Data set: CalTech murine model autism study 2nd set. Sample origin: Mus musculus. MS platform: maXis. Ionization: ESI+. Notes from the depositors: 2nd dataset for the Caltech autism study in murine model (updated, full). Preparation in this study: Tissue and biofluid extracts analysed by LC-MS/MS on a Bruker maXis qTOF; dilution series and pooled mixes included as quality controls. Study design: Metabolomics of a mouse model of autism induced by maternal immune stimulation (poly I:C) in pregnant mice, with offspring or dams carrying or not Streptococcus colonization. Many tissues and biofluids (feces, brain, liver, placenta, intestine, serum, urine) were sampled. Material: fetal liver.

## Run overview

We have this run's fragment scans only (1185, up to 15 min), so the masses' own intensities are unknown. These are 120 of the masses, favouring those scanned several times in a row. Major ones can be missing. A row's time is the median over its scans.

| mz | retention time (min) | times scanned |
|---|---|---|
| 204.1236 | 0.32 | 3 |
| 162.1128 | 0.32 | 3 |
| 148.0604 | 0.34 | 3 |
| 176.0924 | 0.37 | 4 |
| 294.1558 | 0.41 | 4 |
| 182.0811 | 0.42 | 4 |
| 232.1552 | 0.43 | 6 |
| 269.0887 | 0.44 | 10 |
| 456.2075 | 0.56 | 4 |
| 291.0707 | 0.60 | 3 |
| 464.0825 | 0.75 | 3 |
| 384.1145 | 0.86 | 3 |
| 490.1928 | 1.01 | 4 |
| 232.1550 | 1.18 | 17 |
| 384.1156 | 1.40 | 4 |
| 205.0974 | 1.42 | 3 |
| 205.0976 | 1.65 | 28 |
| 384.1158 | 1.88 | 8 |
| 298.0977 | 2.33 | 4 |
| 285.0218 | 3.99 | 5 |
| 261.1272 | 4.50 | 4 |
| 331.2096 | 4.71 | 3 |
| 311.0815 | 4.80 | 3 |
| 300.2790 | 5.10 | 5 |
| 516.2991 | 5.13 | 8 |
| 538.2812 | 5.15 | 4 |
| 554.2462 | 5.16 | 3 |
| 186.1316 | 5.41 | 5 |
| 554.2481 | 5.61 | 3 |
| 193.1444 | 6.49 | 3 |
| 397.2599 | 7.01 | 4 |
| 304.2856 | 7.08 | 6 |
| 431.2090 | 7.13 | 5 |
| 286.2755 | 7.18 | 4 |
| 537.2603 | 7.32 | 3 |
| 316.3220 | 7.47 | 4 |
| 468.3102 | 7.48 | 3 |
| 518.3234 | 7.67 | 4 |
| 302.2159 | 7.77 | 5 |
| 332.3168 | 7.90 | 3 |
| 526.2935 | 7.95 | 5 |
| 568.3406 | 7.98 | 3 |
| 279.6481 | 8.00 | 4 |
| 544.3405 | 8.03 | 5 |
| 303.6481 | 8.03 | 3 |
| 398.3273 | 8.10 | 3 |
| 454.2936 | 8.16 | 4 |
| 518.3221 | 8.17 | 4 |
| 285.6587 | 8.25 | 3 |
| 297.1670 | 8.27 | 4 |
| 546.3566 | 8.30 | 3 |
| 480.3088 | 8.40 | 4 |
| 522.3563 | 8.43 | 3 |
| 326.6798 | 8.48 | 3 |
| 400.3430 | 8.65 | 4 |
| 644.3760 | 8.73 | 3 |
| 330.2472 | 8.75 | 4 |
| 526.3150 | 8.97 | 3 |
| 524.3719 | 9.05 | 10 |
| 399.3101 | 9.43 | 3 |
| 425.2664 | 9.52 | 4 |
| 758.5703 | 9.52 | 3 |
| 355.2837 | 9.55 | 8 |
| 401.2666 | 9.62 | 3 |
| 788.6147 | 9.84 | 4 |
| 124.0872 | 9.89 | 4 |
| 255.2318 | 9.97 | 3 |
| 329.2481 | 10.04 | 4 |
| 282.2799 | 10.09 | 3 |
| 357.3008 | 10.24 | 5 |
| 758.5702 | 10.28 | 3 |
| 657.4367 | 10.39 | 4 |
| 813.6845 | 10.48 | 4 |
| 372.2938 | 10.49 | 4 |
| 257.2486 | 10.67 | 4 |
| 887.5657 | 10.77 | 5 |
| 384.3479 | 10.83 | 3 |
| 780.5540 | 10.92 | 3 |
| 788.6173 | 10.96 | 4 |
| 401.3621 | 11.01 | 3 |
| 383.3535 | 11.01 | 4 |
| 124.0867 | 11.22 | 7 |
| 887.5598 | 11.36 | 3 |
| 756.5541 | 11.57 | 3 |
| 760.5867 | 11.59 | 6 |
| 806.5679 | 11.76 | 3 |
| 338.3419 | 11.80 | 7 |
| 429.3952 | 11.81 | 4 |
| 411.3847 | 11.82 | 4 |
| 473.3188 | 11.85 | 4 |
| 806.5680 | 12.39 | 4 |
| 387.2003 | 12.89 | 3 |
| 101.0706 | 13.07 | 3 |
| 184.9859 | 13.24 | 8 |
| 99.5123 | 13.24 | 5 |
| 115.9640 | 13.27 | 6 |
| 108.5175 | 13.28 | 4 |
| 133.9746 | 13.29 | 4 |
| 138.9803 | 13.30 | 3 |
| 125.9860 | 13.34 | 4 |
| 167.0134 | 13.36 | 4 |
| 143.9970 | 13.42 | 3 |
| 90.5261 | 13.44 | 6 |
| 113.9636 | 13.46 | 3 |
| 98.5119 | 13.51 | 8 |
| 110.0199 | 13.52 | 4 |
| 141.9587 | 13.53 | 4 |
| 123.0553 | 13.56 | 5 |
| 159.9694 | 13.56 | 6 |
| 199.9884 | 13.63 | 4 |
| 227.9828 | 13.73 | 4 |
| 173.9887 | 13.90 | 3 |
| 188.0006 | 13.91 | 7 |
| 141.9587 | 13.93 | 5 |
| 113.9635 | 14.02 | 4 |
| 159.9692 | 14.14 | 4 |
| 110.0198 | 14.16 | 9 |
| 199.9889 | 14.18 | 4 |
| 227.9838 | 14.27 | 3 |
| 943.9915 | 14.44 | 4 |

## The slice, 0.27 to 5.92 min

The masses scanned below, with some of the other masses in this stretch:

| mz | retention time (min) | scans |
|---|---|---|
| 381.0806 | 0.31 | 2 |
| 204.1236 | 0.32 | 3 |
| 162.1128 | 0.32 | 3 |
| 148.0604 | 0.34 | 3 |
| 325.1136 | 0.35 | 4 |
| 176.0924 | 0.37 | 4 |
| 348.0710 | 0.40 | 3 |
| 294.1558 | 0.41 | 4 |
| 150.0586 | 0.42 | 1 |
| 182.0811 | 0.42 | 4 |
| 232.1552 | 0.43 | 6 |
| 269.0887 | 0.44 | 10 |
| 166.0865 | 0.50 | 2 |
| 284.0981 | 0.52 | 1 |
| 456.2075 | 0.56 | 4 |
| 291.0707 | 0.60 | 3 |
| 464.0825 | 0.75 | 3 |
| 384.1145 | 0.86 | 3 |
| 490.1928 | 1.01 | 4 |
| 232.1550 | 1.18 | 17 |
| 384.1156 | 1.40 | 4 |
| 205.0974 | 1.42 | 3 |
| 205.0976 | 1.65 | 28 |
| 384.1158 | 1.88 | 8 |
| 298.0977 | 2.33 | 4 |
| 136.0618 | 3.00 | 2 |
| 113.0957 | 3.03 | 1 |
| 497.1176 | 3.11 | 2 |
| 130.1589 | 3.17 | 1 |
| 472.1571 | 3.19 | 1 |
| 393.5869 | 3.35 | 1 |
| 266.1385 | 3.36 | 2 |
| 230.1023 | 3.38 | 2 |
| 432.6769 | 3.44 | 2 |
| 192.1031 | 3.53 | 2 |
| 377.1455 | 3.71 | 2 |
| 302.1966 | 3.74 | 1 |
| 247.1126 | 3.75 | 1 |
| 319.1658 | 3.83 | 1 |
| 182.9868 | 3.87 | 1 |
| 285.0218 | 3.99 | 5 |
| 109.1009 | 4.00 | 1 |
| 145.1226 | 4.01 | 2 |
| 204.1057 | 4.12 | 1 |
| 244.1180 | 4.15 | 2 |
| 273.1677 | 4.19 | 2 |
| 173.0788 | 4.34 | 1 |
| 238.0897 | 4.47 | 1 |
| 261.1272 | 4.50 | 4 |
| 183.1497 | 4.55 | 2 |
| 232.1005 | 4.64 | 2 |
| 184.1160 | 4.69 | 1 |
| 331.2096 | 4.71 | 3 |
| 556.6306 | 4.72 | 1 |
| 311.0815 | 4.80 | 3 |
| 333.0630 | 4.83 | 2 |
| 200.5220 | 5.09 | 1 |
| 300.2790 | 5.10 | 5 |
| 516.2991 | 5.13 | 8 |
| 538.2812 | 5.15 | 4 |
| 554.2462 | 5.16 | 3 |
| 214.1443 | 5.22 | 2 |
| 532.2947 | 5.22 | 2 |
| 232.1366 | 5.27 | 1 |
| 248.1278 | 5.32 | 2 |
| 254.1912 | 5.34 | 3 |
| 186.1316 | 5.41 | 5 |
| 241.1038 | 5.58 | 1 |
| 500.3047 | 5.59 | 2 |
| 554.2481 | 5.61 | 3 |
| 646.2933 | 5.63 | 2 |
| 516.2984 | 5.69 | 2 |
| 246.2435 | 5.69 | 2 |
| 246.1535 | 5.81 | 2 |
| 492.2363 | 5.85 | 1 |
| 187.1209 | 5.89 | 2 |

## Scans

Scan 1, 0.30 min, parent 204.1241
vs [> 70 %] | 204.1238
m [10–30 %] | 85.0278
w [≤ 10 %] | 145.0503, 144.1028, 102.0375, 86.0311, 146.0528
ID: Composition C9H18NO4+; not identified further. Likely class: Carboxylic acids and derivatives.
Peak formulas, by exact mass: 85.0278: C4H5O2+; 144.1028: C7H14NO2+; 145.0503: C6H9O4+; 204.1238: precursor

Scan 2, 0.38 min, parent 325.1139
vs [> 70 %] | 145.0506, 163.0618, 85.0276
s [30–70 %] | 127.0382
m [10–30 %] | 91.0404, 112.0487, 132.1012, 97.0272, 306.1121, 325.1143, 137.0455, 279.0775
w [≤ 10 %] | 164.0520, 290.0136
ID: Composition C12H21O10+; not identified further.
Peak formulas, by exact mass: 85.0276: C4H5O2+; 91.0404: C3H7O3+; 127.0382: C6H7O3+; 137.0455: C4H9O5+; 145.0506: C6H9O4+; 325.1143: precursor

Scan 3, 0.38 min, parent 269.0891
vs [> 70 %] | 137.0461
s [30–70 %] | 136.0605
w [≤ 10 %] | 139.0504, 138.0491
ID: Inosine, O=c1nc[nH]c2c1ncn2C1OC(CO)C(O)C1O; C10H12N4O5, [M+H]+. No standard was run. Likely class: Purine nucleosides.
Peak formulas, by exact mass: 136.0605: C4H10NO4+; 137.0461: C5H5N4O+ from *n1cnc2c(=O)nc[nH]c21
Possible structures for C10H12N4O5 [M+H]+ (probability): Inosine, O=c1nc[nH]c2c1ncn2C1OC(CO)C(O)C1O, p=90%; something else, p=10%

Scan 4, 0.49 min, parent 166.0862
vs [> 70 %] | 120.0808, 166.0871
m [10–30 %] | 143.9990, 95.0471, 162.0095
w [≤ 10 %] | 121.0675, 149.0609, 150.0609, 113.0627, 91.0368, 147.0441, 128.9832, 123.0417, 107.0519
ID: Likely formula C9H11NO2 ([M+H]+, ion C9H12NO2+).
Peak formulas, by exact mass: 120.0808: C8H10N+; 149.0609: C9H9O2+; 166.0871: precursor
Possible structures (probability): Cinnamic acid, O=C(O)C=Cc1ccccc1 as [M+NH4]+, p=16%; Phenylalanine, NC(Cc1ccccc1)C(=O)O as [M+H]+, p=6%; something else, p=78%

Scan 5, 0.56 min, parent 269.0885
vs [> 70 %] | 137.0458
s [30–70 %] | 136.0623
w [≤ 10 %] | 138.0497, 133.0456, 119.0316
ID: Inosine, O=c1nc[nH]c2c1ncn2C1OC(CO)C(O)C1O; C10H12N4O5, [M+H]+. No standard was run. Likely class: Purine nucleosides.
Peak formulas, by exact mass: 136.0623: C7H8N2O+•; 137.0458: C5H5N4O+ from *n1cnc2c(=O)nc[nH]c21
Possible structures for C10H12N4O5 [M+H]+ (probability): Inosine, O=c1nc[nH]c2c1ncn2C1OC(CO)C(O)C1O, p=91%; something else, p=9%

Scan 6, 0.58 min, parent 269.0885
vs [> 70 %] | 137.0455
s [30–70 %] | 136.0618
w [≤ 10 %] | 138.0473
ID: Inosine, O=c1nc[nH]c2c1ncn2C1OC(CO)C(O)C1O; C10H12N4O5, [M+H]+. No standard was run. Likely class: Purine nucleosides.
Peak formulas, by exact mass: 136.0618: C4H10NO4+; 137.0455: C5H5N4O+ from *n1cnc2c(=O)nc[nH]c21
Possible structures for C10H12N4O5 [M+H]+ (probability): Inosine, O=c1nc[nH]c2c1ncn2C1OC(CO)C(O)C1O, p=91%; something else, p=9%

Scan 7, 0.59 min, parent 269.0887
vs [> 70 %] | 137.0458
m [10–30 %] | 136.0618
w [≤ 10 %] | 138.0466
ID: Inosine, O=c1nc[nH]c2c1ncn2C1OC(CO)C(O)C1O; C10H12N4O5, [M+H]+. No standard was run. Likely class: Purine nucleosides.
Peak formulas, by exact mass: 136.0618: C4H10NO4+; 137.0458: C5H5N4O+ from *n1cnc2c(=O)nc[nH]c21
Possible structures for C10H12N4O5 [M+H]+ (probability): Inosine, O=c1nc[nH]c2c1ncn2C1OC(CO)C(O)C1O, p=91%; something else, p=9%

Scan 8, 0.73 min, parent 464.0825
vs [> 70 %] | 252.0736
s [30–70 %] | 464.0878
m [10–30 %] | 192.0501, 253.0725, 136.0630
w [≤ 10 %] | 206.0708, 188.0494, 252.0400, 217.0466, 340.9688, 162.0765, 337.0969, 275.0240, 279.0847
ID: C14H18N5O11P, [M+H]+: 2-[[9-[(2S,3S,4R,5R)-3,4-dihydroxy-5-(phosphonooxymethyl)oxolan-2-yl]purin-6-yl]amino]butanedioic acid or an isomer (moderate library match). O=C(O)CC(Nc1ncnc2c1ncn2C1OC(COP(=O)(O)O)C(O)C1O)C(=O)O. Class: Purine nucleotides.
Peak formulas, by exact mass: 192.0501: C6H10NO6+

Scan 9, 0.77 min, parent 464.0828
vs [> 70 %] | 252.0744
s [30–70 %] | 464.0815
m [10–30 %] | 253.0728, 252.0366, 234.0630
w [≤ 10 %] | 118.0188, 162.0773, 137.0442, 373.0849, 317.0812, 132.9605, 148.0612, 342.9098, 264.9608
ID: N(6)-(1,2-dicarboxyethyl)-AMP, O=C(O)CC(Nc1ncnc2c1ncn2C1OC(COP(=O)(O)O)C(O)C1O)C(=O)O; C14H18N5O11P, [M+H]+. No standard was run.
Peak formulas, by exact mass: 137.0442: C4H9O5+; 264.9608: C4H2N4O8P+; 464.0815: precursor
Possible structures for C14H18N5O11P [M+H]+ (probability): N(6)-(1,2-dicarboxyethyl)-AMP, O=C(O)CC(Nc1ncnc2c1ncn2C1OC(COP(=O)(O)O)C(O)C1O)C(=O)O, p=98%; something else, p=2%

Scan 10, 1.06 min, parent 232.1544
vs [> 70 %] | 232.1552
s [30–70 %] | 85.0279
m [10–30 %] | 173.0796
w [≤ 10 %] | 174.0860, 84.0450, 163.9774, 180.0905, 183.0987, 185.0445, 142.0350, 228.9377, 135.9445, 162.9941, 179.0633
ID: Composition C11H22NO4+; not identified further. Likely class: Fatty Acyls.
Peak formulas, by exact mass: 84.0450: C4H6NO+; 85.0279: C4H5O2+; 232.1552: precursor

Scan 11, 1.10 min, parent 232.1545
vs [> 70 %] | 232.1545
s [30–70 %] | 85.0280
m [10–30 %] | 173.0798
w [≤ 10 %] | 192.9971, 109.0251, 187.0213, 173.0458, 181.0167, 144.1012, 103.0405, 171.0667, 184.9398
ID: Level 3: CAR 4:0 | C11H21NO4 | [M+H]+. Branching and the place of the chain on the backbone are not determined.
Peak formulas, by exact mass: 85.0280: C4H5O2+; 144.1012: C7H14NO2+; 232.1545: precursor

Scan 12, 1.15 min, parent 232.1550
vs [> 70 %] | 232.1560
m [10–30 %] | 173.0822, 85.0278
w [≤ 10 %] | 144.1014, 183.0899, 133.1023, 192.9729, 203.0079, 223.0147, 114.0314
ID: Fragments are those of a acylcarnitine. Mass fits CAR 4:0, C11H21NO4, as [M+H]+. Branching and the place of the chain on the backbone are not determined.
Peak formulas, by exact mass: 85.0278: C4H5O2+; 133.1023: C10H13+; 144.1014: C7H14NO2+; 173.0822: C8H13O4+; 232.1560: precursor

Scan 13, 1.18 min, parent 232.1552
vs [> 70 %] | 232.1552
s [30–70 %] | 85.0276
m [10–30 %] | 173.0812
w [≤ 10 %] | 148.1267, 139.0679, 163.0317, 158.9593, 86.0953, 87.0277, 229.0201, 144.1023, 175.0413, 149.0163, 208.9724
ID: acylcarnitine; CAR 4:0; C11H21NO4; [M+H]+.
Peak formulas, by exact mass: 85.0276: C4H5O2+; 86.0953: C5H12N+; 144.1023: C7H14NO2+; 173.0812: C8H13O4+; 232.1552: precursor

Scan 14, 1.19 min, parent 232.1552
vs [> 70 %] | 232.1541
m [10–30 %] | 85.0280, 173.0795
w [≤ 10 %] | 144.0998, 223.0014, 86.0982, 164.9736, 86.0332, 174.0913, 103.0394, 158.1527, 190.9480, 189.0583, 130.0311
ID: Composition C11H22NO4+; not identified further. Likely class: Fatty Acyls.
Peak formulas, by exact mass: 85.0280: C4H5O2+; 103.0394: C4H7O3+; 232.1541: precursor

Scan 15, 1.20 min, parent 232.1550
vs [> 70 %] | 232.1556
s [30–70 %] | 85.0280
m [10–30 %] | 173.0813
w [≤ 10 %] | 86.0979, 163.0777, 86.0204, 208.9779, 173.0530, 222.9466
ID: Composition C11H22NO4+; not identified further.
Peak formulas, by exact mass: 85.0280: C4H5O2+; 173.0813: C8H13O4+; 232.1556: precursor

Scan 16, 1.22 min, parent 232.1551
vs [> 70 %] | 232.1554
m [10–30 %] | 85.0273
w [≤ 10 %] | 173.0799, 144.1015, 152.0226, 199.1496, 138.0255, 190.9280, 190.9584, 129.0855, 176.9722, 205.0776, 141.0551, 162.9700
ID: acylcarnitine; CAR 4:0; C11H21NO4; [M+H]+.
Peak formulas, by exact mass: 85.0273: C4H5O2+; 144.1015: C7H14NO2+; 173.0799: C8H13O4+; 232.1554: precursor

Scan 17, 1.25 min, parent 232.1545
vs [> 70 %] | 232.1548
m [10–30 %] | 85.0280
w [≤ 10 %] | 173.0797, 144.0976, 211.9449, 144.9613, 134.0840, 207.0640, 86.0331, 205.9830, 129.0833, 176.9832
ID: Composition C11H22NO4+; not identified further. Likely class: Fatty Acyls.
Peak formulas, by exact mass: 85.0280: C4H5O2+; 232.1548: precursor

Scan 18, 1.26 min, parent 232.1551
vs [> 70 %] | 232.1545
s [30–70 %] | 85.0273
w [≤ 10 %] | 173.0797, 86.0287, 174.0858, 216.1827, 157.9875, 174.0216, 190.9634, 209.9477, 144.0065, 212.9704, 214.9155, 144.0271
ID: Composition C11H22NO4+; not identified further. Likely class: Fatty Acyls.
Peak formulas, by exact mass: 85.0273: C4H5O2+; 232.1545: precursor

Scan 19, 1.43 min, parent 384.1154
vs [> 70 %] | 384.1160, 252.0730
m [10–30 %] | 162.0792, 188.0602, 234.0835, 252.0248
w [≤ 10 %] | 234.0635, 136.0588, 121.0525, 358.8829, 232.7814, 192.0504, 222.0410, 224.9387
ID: Level 3: C14H17N5O8 | [M+H]+ | S-N6-succinyladenosine or isomer | O=C(O)CC(Nc1ncnc2c1ncn2C1OC(CO)C(O)C1O)C(=O)O. Class: Nucleosides, nucleotides, and analogues / Purine nucleosides.
Peak formulas, by exact mass: 162.0792: C9H10N2O+•; 234.0635: C9H8N5O3+; 252.0730: C9H10N5O4+; 384.1160: precursor

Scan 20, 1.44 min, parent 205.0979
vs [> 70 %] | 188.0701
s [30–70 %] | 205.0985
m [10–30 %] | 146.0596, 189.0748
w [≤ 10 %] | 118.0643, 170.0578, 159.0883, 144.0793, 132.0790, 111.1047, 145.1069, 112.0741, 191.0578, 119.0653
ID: Putatively Tryptophan (C11H12N2O2, [M+H]+): NC(Cc1c[nH]c2ccccc12)C(=O)O Ambiguous: O=C(O)CNCc1c[nH]c2ccccc12 fits too. Compound class: Indoles and derivatives.
Peak formulas, by exact mass: 118.0643: C8H8N+; 146.0596: C9H8NO+; 188.0701: C11H10NO2+; 205.0985: precursor

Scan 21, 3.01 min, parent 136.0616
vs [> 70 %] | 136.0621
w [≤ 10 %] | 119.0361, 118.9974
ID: Best ion formula, uncertain: C5H6N5+. A better scan would help confirm this.
Peak formulas, by exact mass: 119.0361: C5H3N4+; 136.0621: precursor

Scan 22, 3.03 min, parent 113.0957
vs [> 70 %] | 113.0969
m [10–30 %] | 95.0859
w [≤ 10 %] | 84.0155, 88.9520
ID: Likely formula C7H12O ([M+H]+, ion C7H13O+).
Peak formulas, by exact mass: 95.0859: C7H11+; 113.0969: precursor
Possible structures for C7H12O [M+H]+ (probability): 2-methylcyclohexanone, CC1CCCCC1=O, p=34%; 5-Methyl-5-hexen-2-one, C=C(C)CCC(C)=O, p=4%; something else, p=62%

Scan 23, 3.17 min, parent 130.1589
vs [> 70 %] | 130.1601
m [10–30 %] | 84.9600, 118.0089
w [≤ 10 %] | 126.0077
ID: Composition C8H20N+; not identified further.

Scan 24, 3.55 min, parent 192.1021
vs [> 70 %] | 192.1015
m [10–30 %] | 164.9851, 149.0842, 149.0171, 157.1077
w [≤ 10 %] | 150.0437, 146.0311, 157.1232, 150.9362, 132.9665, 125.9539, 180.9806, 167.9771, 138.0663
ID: Best ion formula, uncertain: C11H14NO2+.

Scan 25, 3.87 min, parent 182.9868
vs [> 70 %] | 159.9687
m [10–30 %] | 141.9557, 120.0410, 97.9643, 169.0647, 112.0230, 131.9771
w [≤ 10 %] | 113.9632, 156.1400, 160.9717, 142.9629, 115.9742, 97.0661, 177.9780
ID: Reads as inorganic or metal-containing ion.

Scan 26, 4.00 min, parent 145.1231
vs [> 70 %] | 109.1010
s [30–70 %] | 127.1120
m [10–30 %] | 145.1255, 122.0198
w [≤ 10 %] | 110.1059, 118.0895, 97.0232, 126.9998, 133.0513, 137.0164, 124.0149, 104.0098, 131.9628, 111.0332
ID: Best ion formula, uncertain: C8H17O2+. Another ion of the same compound would help confirm this.
Peak formulas, by exact mass: 109.1010: C8H13+; 127.1120: C8H15O+

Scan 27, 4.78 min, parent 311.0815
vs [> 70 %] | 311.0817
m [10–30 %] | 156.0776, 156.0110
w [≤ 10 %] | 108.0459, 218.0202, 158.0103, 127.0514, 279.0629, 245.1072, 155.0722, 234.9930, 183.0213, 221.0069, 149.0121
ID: Composition C12H15N4O4S+; not identified further. Likely class: Benzene and substituted derivatives.
Peak formulas, by exact mass: 127.0514: C5H7N2O2+; 156.0110: C6H6NO2S+; 156.0776: C6H10N3O2+; 183.0213: C7H7N2O2S+; 311.0817: precursor

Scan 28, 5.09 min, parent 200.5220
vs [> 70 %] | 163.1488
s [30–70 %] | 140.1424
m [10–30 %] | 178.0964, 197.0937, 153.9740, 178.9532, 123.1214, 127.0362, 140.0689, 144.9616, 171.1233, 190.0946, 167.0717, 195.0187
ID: Unassigned.

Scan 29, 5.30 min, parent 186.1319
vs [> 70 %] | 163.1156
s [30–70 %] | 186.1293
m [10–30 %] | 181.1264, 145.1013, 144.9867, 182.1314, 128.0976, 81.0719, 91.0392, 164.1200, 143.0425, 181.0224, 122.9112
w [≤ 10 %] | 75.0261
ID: No annotation.

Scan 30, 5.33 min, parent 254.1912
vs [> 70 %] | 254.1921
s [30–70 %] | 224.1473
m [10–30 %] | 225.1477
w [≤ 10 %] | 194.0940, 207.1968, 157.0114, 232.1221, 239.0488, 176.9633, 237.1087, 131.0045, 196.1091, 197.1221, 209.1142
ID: Best ion formula, uncertain: C18H24N+. A better scan would help confirm this.

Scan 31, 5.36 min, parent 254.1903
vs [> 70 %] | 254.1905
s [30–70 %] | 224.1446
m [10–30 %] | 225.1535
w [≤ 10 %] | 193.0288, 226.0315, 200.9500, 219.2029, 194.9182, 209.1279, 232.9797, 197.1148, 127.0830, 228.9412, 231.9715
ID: Best ion formula, uncertain: C18H24N+.

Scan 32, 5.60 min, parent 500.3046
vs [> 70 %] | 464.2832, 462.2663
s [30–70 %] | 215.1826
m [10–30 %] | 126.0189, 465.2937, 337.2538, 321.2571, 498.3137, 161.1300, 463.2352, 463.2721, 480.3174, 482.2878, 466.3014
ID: Composition C26H46NO6S+; not identified further. Likely class: Steroids and steroid derivatives.
Peak formulas, by exact mass: 126.0189: C5H4NO3+; 215.1826: C13H27S+; 321.2571: C24H33+; 337.2538: C24H33O+; 464.2832: C26H42NO4S+; 465.2937: C26H43NO4S+•
Possible structures for C26H45NO6S [M+H]+ (probability): Taurodeoxycholic acid, CC(CCC(=O)NCCS(=O)(=O)O)C1CCC2C3CCC4CC(O)CCC4(C)C3CC(O)C12C, p=26%; Taurochenodeoxycholic acid, CC(CCC(=O)NCCS(=O)(=O)O)C1CCC2C3C(O)CC4CC(O)CCC4(C)C3CCC12C, p=5%; CC(CCC(=O)NCCS(=O)(=O)O)C1CCC2C1C(C)CC1C2C(O)CC2CC(O)CCC21C, p=4%; something else, p=65%

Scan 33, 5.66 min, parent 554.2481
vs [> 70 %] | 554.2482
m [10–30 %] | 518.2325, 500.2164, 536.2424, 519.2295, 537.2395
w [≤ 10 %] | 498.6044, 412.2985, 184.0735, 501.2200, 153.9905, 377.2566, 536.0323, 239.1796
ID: Mass differences fit 3 H2O to 500.2164.

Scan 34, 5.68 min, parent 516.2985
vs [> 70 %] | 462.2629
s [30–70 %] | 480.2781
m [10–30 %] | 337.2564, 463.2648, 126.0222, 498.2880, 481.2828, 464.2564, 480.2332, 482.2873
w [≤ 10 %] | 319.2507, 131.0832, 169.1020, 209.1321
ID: Likely formula C26H45NO7S ([M+H]+, ion C26H46NO7S+). Likely class: Steroids and steroid derivatives.
Peak formulas, by exact mass: 126.0222: C2H8NO3S+; 169.1020: C13H13+; 209.1321: C16H17+; 464.2564: C26H40O5S+•; 480.2781: C26H42NO5S+; 498.2880: C26H44NO6S+
Possible structures for C26H45NO7S [M+H]+ (probability): taurohyocholic acid, CC(CCC(=O)NCCS(=O)(=O)O)C1CCC2C3C(O)C(O)C4CC(O)CCC4(C)C3CCC12C, p=20%; CC(CCC(=O)NCCS(=O)(=O)O)C1CCC2C3CC(O)C4CC(O)CCC4(C)C3CC(O)C12C, p=3%; something else, p=77%

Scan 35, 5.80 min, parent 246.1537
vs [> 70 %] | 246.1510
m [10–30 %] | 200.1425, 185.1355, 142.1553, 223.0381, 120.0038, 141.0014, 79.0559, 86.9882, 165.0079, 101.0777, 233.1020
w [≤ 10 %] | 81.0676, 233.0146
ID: Best ion formula, uncertain: C12H24NO2S+. A better scan would help confirm this.

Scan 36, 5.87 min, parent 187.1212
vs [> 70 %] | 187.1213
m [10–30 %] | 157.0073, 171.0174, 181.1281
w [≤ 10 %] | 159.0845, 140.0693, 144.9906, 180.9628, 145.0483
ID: Best ion formula, uncertain: C10H16N2Na+. Another ion of the same compound would help confirm this.

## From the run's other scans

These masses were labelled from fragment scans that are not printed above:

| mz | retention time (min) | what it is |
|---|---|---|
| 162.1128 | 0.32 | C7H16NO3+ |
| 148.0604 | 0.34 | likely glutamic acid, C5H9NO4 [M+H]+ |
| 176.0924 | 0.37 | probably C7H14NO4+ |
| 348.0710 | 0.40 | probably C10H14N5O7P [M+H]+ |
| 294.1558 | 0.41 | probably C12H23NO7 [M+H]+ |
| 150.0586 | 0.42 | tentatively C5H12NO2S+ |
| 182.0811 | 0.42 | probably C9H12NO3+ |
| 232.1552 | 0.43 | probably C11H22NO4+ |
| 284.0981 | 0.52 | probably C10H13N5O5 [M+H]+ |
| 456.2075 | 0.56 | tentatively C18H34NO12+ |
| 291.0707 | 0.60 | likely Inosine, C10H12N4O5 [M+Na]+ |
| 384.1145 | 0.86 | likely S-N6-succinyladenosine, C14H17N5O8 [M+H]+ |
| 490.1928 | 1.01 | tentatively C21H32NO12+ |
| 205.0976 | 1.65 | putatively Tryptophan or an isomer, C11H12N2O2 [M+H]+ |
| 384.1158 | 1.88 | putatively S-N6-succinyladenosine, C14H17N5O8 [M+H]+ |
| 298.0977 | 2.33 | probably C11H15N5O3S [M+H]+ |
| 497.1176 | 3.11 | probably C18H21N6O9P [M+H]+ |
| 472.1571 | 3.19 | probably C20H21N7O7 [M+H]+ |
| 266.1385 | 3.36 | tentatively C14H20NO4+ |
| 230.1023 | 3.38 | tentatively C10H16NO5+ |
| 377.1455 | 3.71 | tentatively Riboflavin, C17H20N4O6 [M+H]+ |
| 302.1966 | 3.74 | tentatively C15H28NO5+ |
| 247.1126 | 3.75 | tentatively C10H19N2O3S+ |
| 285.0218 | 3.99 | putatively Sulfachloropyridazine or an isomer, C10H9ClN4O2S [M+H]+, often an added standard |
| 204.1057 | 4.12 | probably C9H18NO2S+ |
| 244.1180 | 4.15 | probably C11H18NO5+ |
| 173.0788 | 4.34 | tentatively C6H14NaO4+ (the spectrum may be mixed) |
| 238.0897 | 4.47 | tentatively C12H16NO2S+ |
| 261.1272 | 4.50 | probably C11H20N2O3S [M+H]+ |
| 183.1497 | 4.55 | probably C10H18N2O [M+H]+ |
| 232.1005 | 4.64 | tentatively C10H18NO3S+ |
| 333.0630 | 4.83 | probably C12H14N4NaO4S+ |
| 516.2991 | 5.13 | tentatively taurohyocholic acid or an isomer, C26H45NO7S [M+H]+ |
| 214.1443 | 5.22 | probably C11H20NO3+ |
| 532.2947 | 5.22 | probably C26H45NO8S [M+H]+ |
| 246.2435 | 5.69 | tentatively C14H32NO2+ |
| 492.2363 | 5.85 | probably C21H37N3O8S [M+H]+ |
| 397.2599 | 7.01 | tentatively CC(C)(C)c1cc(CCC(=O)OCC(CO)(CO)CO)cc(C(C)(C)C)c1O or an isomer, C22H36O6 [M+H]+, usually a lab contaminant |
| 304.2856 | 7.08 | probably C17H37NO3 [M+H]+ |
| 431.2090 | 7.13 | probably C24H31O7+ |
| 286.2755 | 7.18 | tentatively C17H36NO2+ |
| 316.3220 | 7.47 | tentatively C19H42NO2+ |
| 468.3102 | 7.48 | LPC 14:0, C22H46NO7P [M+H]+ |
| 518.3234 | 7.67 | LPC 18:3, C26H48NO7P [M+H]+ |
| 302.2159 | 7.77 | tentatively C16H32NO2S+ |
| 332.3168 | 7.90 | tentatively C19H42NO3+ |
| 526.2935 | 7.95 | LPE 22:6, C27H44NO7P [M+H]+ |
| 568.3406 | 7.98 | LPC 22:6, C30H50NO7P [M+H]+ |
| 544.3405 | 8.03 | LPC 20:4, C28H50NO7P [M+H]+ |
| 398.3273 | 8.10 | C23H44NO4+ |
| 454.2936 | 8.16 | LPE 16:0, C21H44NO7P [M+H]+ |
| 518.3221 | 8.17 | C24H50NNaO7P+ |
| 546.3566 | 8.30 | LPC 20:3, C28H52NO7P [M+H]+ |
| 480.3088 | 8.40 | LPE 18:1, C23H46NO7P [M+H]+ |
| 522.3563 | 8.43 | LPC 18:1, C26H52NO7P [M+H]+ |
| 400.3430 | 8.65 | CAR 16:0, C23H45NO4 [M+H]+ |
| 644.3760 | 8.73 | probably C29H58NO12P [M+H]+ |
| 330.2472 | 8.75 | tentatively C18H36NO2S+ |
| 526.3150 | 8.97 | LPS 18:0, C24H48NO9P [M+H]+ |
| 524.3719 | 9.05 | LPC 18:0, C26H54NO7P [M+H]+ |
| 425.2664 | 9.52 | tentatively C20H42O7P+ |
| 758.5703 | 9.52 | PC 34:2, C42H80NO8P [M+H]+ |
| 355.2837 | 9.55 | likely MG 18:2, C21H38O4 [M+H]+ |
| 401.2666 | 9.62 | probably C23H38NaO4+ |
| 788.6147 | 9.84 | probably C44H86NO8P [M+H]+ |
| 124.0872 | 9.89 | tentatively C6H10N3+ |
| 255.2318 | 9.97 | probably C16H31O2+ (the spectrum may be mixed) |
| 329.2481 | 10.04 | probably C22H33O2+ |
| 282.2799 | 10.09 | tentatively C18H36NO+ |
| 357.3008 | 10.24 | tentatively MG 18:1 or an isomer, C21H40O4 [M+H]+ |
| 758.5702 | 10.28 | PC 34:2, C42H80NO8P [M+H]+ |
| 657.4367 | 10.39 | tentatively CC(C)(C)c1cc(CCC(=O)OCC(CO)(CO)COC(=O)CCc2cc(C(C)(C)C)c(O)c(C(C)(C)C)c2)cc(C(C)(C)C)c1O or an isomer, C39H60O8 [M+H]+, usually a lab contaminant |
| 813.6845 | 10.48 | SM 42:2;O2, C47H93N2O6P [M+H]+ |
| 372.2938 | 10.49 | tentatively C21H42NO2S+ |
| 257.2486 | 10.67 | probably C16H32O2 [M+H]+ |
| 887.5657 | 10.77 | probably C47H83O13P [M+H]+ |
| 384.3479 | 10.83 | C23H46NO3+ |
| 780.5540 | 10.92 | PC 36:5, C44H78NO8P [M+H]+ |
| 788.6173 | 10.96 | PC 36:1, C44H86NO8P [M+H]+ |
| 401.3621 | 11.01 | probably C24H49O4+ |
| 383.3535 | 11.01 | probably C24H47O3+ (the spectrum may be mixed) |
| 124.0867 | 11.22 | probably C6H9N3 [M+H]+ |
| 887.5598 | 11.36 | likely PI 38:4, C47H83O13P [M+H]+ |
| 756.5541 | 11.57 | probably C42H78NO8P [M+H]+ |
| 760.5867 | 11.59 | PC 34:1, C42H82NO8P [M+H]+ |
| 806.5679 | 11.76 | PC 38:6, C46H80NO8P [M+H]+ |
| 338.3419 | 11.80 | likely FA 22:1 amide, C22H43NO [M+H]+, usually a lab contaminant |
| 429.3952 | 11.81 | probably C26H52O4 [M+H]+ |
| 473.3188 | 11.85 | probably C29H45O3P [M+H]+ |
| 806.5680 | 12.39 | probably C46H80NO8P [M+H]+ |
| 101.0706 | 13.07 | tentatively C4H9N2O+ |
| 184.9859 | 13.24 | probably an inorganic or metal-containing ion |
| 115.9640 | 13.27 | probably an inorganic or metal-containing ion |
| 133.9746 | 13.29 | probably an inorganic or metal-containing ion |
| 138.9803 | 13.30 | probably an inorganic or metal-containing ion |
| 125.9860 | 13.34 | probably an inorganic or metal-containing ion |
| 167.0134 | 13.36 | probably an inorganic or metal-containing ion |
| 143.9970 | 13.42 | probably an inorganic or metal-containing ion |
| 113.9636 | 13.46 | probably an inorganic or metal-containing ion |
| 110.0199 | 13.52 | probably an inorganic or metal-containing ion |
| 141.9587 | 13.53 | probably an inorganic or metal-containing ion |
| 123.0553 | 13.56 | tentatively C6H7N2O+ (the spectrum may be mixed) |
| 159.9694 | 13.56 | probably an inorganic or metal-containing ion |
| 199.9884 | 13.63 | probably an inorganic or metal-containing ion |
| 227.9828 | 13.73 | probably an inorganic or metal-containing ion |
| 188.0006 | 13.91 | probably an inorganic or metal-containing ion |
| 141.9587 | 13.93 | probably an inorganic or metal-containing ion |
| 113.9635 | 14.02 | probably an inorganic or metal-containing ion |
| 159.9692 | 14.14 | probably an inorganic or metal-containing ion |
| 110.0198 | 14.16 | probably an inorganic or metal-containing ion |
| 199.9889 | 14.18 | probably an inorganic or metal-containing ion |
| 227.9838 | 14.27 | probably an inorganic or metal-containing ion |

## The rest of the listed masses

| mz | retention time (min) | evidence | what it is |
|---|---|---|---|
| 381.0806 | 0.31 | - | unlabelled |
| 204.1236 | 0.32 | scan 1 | C9H18NO4+ |
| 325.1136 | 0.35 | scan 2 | C12H21O10+ |
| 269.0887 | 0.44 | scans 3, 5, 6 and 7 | Inosine, C10H12N4O5 [M+H]+ |
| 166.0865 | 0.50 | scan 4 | probably C9H11NO2 [M+H]+ |
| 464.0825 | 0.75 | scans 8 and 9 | N(6)-(1,2-dicarboxyethyl)-AMP, C14H18N5O11P [M+H]+ |
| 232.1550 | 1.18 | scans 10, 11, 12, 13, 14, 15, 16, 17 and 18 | CAR 4:0, C11H21NO4 [M+H]+ |
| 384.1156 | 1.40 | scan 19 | tentatively S-N6-succinyladenosine or an isomer, C14H17N5O8 [M+H]+ |
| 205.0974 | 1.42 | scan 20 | putatively Tryptophan or an isomer, C11H12N2O2 [M+H]+ |
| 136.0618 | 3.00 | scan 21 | tentatively C5H6N5+ |
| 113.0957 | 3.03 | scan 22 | probably C7H12O [M+H]+ |
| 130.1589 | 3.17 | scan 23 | probably C8H20N+ |
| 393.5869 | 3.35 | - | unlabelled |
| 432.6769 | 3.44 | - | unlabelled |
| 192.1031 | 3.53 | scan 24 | tentatively C11H14NO2+ |
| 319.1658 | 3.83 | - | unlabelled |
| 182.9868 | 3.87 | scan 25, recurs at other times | probably an inorganic or metal-containing ion (perhaps background, or a peak's tail) |
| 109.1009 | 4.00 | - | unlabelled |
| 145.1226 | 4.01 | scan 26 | tentatively C8H17O2+ |
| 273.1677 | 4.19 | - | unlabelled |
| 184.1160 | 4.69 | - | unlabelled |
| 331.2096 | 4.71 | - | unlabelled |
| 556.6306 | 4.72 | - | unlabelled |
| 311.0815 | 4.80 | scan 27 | C12H15N4O4S+ |
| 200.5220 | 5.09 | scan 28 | unlabelled |
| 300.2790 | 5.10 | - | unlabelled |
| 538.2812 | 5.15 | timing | probably [M+Na]+ of the molecule that gives 516.2991 (tentatively taurohyocholic acid or an isomer) |
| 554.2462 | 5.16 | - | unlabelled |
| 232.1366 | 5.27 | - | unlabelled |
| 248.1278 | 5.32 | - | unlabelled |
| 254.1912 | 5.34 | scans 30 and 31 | tentatively C18H24N+ |
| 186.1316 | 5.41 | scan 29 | unlabelled |
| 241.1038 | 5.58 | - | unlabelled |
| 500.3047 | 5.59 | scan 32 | C26H46NO6S+ |
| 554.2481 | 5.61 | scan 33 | unlabelled |
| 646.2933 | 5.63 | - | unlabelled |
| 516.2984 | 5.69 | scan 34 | probably C26H45NO7S [M+H]+ |
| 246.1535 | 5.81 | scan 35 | tentatively C12H24NO2S+ |
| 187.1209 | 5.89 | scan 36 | tentatively C10H16N2Na+ |
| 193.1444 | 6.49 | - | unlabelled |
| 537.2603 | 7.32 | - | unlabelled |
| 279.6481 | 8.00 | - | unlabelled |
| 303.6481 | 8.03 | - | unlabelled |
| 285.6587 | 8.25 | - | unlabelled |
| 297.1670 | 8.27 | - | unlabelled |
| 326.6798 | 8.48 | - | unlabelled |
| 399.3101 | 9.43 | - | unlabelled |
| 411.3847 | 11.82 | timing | probably [M+H-H2O]+ of the molecule that gives 429.3952 (C26H52O4) |
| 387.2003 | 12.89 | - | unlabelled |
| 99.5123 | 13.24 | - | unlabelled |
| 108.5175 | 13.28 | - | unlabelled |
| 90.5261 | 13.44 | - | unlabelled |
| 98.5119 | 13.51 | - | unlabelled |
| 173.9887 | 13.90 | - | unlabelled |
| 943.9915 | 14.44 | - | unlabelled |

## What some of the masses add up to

- At 5.13 min, 2 masses probably come from one molecule, tentatively taurohyocholic acid or an isomer (C26H45NO7S): 516.2991 [M+H]+ and 538.2812 [M+Na]+.
- At 11.81 min, 2 masses probably come from one molecule, C26H52O4: 429.3952 [M+H]+ and 411.3847 [M+H-H2O]+.